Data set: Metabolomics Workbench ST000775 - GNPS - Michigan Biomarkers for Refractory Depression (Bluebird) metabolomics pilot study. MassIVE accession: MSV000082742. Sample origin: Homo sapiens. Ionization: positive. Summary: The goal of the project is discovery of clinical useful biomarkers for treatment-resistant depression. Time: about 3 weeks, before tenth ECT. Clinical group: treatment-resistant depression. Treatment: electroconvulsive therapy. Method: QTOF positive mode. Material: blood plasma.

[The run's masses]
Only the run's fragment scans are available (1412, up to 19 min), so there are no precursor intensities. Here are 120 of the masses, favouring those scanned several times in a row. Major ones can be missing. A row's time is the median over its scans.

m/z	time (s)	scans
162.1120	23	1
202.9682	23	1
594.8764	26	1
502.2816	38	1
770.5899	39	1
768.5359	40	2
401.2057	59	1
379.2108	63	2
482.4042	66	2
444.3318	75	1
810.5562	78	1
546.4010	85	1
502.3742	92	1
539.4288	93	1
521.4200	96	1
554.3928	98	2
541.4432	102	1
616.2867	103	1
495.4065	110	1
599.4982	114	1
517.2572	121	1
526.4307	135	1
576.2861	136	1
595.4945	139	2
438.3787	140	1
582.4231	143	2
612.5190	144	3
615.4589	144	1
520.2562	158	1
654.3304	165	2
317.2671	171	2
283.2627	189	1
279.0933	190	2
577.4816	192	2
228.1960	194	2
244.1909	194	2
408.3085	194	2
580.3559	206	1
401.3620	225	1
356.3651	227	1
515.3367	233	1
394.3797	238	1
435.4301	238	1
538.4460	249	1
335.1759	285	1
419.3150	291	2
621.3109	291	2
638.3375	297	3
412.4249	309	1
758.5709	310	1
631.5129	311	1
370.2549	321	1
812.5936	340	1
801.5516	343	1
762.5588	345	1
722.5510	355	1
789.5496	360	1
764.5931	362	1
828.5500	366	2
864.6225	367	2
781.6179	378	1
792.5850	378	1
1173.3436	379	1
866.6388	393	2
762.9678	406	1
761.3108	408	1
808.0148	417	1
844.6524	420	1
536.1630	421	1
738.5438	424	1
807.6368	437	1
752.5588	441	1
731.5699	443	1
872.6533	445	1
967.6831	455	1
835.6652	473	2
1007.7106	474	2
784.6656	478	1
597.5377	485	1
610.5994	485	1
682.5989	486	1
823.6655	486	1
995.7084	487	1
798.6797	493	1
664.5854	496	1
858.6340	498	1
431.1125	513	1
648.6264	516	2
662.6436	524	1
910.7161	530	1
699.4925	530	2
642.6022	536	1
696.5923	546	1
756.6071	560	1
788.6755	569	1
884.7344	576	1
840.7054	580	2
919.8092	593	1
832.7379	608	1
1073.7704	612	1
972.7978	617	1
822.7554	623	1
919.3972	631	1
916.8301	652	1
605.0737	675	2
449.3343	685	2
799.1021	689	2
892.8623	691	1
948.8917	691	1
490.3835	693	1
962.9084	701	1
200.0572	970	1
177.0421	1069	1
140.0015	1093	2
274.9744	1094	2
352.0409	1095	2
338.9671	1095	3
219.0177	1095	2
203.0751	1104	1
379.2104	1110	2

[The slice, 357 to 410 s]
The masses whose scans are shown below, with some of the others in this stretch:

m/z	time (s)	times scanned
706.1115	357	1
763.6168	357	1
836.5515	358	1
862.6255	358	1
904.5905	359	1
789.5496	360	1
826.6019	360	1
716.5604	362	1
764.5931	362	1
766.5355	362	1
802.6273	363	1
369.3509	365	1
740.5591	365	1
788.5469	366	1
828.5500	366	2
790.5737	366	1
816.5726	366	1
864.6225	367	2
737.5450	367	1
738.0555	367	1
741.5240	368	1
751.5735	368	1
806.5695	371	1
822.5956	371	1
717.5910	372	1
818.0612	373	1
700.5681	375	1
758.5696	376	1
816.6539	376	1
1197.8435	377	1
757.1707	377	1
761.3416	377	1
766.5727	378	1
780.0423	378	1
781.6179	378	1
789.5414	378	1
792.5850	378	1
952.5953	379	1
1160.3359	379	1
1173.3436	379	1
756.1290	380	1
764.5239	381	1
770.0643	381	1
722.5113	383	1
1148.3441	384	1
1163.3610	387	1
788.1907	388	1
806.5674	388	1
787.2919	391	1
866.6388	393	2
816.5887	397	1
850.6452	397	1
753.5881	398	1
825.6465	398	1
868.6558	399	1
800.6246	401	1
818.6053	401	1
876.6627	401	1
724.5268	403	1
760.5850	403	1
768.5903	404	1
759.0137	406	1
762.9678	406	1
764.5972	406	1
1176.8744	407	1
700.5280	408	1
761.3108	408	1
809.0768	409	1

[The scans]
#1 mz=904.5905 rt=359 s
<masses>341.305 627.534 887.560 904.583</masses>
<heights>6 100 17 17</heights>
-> C47H87NO13P+; most likely C47H83O13P as [M+NH4]+. No structure assigned. Class: Glycerophospholipids.
Peak assignments:
  904.583: C47H87NO13P+ precursor
  887.560: C47H84O13P+ (NH3 lost)
  627.534: C41H71O4+
  341.305: C21H41O3+

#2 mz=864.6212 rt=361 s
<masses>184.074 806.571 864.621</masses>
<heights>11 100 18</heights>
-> Tentatively the lipid Hex2Cer 34:1;O2 (C46H87NO13, [M+H]+). The selected precursor is its M+2 isotope peak.

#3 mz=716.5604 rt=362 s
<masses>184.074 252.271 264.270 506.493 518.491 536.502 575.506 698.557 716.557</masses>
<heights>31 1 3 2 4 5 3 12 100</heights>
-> Ranked ion formulas (unconfirmed): C47H74NO4+ 0.20. Mass differences fit C6H12O6 to 536.502.

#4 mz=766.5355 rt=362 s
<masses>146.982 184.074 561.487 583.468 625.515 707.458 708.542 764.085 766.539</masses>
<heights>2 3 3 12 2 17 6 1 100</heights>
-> Composition C41H78NNaO8P+; not identified further.

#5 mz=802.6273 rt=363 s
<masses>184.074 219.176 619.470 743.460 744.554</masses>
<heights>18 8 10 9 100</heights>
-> C45H89NO8P+; most likely C45H88NO8P as [M+H]+. No structure assigned. Class: Glycerophospholipids.
Peak assignments:
  744.554: C41H79NO8P+ (C4H10 lost)
  619.470: C34H68O7P+
  219.176: C15H23O+
  184.074: C5H15NO4P+

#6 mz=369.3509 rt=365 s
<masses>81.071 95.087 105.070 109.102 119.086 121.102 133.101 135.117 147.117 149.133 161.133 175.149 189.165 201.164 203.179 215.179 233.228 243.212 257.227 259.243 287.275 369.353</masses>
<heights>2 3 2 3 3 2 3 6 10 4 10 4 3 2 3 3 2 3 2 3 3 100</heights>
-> Composition C27H45+; not identified further. Class: Steroids and steroid derivatives.
Peak assignments:
  369.353: C27H45+ precursor
  287.275: C21H35+ (C6H10 lost)
  259.243: C19H31+
  257.227: C19H29+
  243.212: C18H27+
  233.228: C17H29+
  215.179: C16H23+
  203.179: C15H23+
  201.164: C15H21+
  189.165: C14H21+
  175.149: C13H19+
  161.133: C12H17+
  149.133: C11H17+
  147.117: C11H15+
  135.117: C10H15+
  133.101: C10H13+
  121.102: C9H13+
  119.086: C9H11+
  109.102: C8H13+
  105.070: C8H9+
  95.087: C7H11+
  81.071: C6H9+

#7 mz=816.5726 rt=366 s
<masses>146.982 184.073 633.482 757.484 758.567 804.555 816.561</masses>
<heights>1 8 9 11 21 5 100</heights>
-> Tentatively the lipid PC 36:3;O2 (C44H82NO10P, [M+H]+). This spectrum alone may not be enough to confirm it.
Peak assignments:
  758.567: C42H81NO8P+ (C2H2O2 lost)
  184.073: C5H15NO4P+

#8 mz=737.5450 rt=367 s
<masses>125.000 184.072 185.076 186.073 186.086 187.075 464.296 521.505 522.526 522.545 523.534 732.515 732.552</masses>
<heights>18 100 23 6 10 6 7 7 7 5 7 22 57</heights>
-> Tentatively CCCCCCCCCCCCCCCC(=O)OCC(COP(=O)([O-])OCC[N+](C)(C)C)OOC(=O)NCCCCCCCCCCCCC or a related isomer (C38H77N2O9P, [M+H]+).
Peak assignments:
  522.526: C34H68NO2+
  521.505: C33H65N2O2+
  187.075: C12H11O2+

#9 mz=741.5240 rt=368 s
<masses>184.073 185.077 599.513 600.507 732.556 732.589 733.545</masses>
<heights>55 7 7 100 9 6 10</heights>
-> Best ion formula, uncertain: C41H75NO8P+. Class: Glycerophospholipids. The selected precursor is its M+1 isotope peak.

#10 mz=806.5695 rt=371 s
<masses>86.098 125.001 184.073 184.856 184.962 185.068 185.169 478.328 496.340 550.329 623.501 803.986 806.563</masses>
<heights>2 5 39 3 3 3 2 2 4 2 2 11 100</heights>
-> Fragments are those of a phosphatidylcholine. Mass fits PC 38:6, C46H80NO8P, as [M+H]+.
Peak assignments:
  806.563: C46H81NO8P+ precursor
  550.329: C30H49NO6P+
  478.328: C24H49NO6P+
  184.073: C5H15NO4P+
  125.001: C2H6O4P+
  86.098: C5H12N+

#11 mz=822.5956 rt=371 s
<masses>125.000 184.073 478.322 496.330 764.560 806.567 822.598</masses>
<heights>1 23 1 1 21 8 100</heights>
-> Best ion formula, uncertain: C47H85NO8P+. Class: Glycerophospholipids. This scan alone may not settle the call.
Peak assignments:
  822.598: C47H85NO8P+ precursor
  806.567: C46H81NO8P+ (CH4 lost)
  764.560: C44H79NO7P+ (C3H6O lost)
  184.073: C5H15NO4P+
  125.000: C2H6O4P+

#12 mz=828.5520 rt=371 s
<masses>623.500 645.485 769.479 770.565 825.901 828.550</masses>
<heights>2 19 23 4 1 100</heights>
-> Elutes with scan 10, and the two masses fit one molecule, C46H80NO8P, as [M+H]+ there and [M+Na]+ here. That would make the ion C46H80NNaO8P+.
Peak assignments:
  828.550: C46H80NNaO8P+ precursor
  769.479: C43H71NaO8P+ (C3H9N lost)

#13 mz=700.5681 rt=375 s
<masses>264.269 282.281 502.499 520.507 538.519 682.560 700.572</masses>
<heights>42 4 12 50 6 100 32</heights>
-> Lipid: HexCer 18:1;O2/16:0 (C40H77NO8, [M+H]+).
Peak assignments:
  700.572: C40H78NO8+ precursor
  682.560: C40H76NO7+ (H2O lost)
  538.519: C34H68NO3+
  520.507: C34H66NO2+
  502.499: C34H64NO+
  282.281: C18H36NO+
  264.269: C18H34N+

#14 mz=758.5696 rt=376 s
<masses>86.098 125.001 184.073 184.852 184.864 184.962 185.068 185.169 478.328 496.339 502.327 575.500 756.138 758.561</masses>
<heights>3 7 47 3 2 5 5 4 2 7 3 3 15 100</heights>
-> Fragments are those of a phosphatidylcholine. Mass fits PC 34:2, C42H80NO8P, as [M+H]+.
Peak assignments:
  502.327: C26H49NO6P+
  496.339: C24H51NO7P+
  478.328: C24H49NO6P+
  184.073: C5H15NO4P+
  125.001: C2H6O4P+

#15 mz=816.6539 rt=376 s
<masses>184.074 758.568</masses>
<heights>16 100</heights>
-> Best ion formula, uncertain: C46H91NO8P+. This scan alone may not settle the call.
Peak assignments:
  758.568: C42H81NO8P+ (C4H10 lost)
  184.074: C5H15NO4P+

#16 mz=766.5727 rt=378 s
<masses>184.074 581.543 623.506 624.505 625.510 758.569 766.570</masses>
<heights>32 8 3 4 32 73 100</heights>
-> Composition C44H81NO7P+; not identified further.

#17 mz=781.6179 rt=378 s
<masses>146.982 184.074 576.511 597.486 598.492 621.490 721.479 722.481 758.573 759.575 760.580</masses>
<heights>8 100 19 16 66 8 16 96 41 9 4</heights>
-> Lipid SM 40:4;O2 (C45H85N2O6P, [M+H]+); chains and positions are not fixed.

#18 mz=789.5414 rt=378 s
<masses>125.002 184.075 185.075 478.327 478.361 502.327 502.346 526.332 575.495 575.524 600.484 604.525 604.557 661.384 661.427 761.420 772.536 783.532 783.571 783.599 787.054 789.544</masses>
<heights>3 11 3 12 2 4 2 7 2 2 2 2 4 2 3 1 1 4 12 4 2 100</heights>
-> Best ion formula, uncertain: C41H78N2O10P+.

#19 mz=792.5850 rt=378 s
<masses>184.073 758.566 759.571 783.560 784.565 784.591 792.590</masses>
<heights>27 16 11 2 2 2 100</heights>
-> Lipid: PC O-38:6 (C46H82NO7P, [M+H]+).
Peak assignments:
  792.590: C46H83NO7P+ precursor
  184.073: C5H15NO4P+

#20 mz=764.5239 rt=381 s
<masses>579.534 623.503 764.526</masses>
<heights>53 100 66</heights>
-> Composition C43H75NO8P+; not identified further.

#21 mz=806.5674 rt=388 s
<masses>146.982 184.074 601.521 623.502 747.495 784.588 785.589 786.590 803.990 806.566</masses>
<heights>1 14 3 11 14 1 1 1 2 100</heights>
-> Best ion formula, uncertain: C44H82NNaO8P+. Class: Glycerophospholipids. This scan alone may not settle the call.
Peak assignments:
  806.566: C44H82NNaO8P+ precursor
  747.495: C41H73NaO8P+ (C3H9N lost)
  146.982: C2H5NaO4P+

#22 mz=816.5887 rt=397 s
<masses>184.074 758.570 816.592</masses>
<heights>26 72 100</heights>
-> Composition C48H83NO7P+; not identified further. This scan alone may not settle the call.

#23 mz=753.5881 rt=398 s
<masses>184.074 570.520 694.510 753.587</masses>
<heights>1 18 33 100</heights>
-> Best ion formula, uncertain: C41H83N2NaO6P+. This scan alone may not settle the call.

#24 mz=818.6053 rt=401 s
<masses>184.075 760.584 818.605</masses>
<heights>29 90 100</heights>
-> C48H85NO7P+; most likely C48H84NO7P as [M+H]+. No structure assigned.

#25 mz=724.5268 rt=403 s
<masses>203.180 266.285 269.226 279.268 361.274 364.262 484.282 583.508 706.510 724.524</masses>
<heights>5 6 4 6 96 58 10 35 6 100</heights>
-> Tentatively the lipid PE O-36:5 (C41H74NO7P, [M+H]+).
Peak assignments:
  724.524: C41H75NO7P+ precursor
  583.508: C39H67O3+
  484.282: C25H43NO6P+
  361.274: C23H37O3+
  279.268: C19H35O+
  269.226: C20H29+
  266.285: C18H36N+
  203.180: C15H23+

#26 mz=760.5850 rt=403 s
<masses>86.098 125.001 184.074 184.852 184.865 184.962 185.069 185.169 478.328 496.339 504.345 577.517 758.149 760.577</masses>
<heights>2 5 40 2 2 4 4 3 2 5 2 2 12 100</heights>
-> Lipid: PC 34:1 (C42H82NO8P, [M+H]+).
Peak assignments:
  504.345: C26H51NO6P+
  496.339: C24H51NO7P+
  478.328: C24H49NO6P+
  184.074: C5H15NO4P+
  125.001: C2H6O4P+

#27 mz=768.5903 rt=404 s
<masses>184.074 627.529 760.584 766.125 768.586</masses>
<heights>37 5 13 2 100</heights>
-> Level 3: PC O-36:4 | C44H82NO7P | [M+H]+.
Peak assignments:
  768.586: C44H83NO7P+ precursor
  184.074: C5H15NO4P+

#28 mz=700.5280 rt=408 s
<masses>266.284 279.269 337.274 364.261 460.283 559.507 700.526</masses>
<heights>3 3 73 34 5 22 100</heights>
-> Tentatively the lipid PE O-34:3 (C39H74NO7P, [M+H]+).
Peak assignments:
  700.526: C39H75NO7P+ precursor
  559.507: C37H67O3+
  460.283: C23H43NO6P+
  364.261: C18H39NO4P+
  337.274: C21H37O3+
  279.269: C19H35O+
  266.284: C18H36N+

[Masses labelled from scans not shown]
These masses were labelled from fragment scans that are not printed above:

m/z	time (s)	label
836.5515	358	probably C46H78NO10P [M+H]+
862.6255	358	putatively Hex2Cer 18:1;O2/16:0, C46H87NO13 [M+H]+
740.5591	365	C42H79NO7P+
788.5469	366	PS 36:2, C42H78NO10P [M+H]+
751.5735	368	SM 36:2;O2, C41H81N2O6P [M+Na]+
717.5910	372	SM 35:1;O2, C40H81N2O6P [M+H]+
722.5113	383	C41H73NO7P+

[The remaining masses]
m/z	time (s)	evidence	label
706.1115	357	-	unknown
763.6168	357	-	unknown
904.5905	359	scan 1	probably C47H83O13P [M+NH4]+
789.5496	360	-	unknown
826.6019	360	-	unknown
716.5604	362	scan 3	unknown
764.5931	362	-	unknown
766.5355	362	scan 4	probably C41H78NNaO8P+
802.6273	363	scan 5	probably C45H88NO8P [M+H]+
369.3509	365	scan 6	C27H45+
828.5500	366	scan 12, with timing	probably [M+Na]+ of the molecule that gives 806.5695 (PC 38:6)
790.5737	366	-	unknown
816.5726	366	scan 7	tentatively PC 36:3;O2, C44H82NO10P [M+H]+
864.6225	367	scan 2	perhaps an isotope peak of C46H88NO13+
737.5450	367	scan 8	tentatively CCCCCCCCCCCCCCCC(=O)OCC(COP(=O)([O-])OCC[N+](C)(C)C)OOC(=O)NCCCCCCCCCCCCC or an isomer, C38H77N2O9P [M+H]+
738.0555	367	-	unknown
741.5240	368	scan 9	perhaps an isotope peak of C41H75NO8P+
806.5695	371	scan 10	PC 38:6, C46H80NO8P [M+H]+
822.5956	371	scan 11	tentatively C47H85NO8P+
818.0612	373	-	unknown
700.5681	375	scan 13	HexCer 18:1;O2/16:0, C40H77NO8 [M+H]+
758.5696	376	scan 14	PC 34:2, C42H80NO8P [M+H]+
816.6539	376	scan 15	tentatively C46H91NO8P+
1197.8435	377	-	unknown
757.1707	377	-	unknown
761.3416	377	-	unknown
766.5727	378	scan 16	probably C44H81NO7P+
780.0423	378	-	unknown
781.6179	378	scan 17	likely SM 40:4;O2, C45H85N2O6P [M+H]+
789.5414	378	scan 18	tentatively C41H78N2O10P+
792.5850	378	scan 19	PC O-38:6, C46H82NO7P [M+H]+
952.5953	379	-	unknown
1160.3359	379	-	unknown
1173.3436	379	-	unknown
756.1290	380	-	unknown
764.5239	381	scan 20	probably C43H75NO8P+
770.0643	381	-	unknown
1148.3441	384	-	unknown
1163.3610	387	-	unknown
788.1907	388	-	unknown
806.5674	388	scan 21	tentatively C44H82NNaO8P+
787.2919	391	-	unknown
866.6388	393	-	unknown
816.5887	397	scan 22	probably C48H83NO7P+
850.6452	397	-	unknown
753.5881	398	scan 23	tentatively C41H83N2NaO6P+
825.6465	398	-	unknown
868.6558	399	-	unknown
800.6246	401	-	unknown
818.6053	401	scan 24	probably C48H84NO7P [M+H]+
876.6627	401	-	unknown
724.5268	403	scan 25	tentatively PE O-36:5, C41H74NO7P [M+H]+
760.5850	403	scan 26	PC 34:1, C42H82NO8P [M+H]+
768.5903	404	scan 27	PC O-36:4, C44H82NO7P [M+H]+
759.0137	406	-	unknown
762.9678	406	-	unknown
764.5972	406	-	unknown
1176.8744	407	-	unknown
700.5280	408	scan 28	tentatively PE O-34:3, C39H74NO7P [M+H]+
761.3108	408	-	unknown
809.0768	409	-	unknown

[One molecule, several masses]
- At 371 s, 2 masses probably come from one molecule, PC 38:6 (C46H80NO8P): 806.5695 [M+H]+ and 828.5500 [M+Na]+.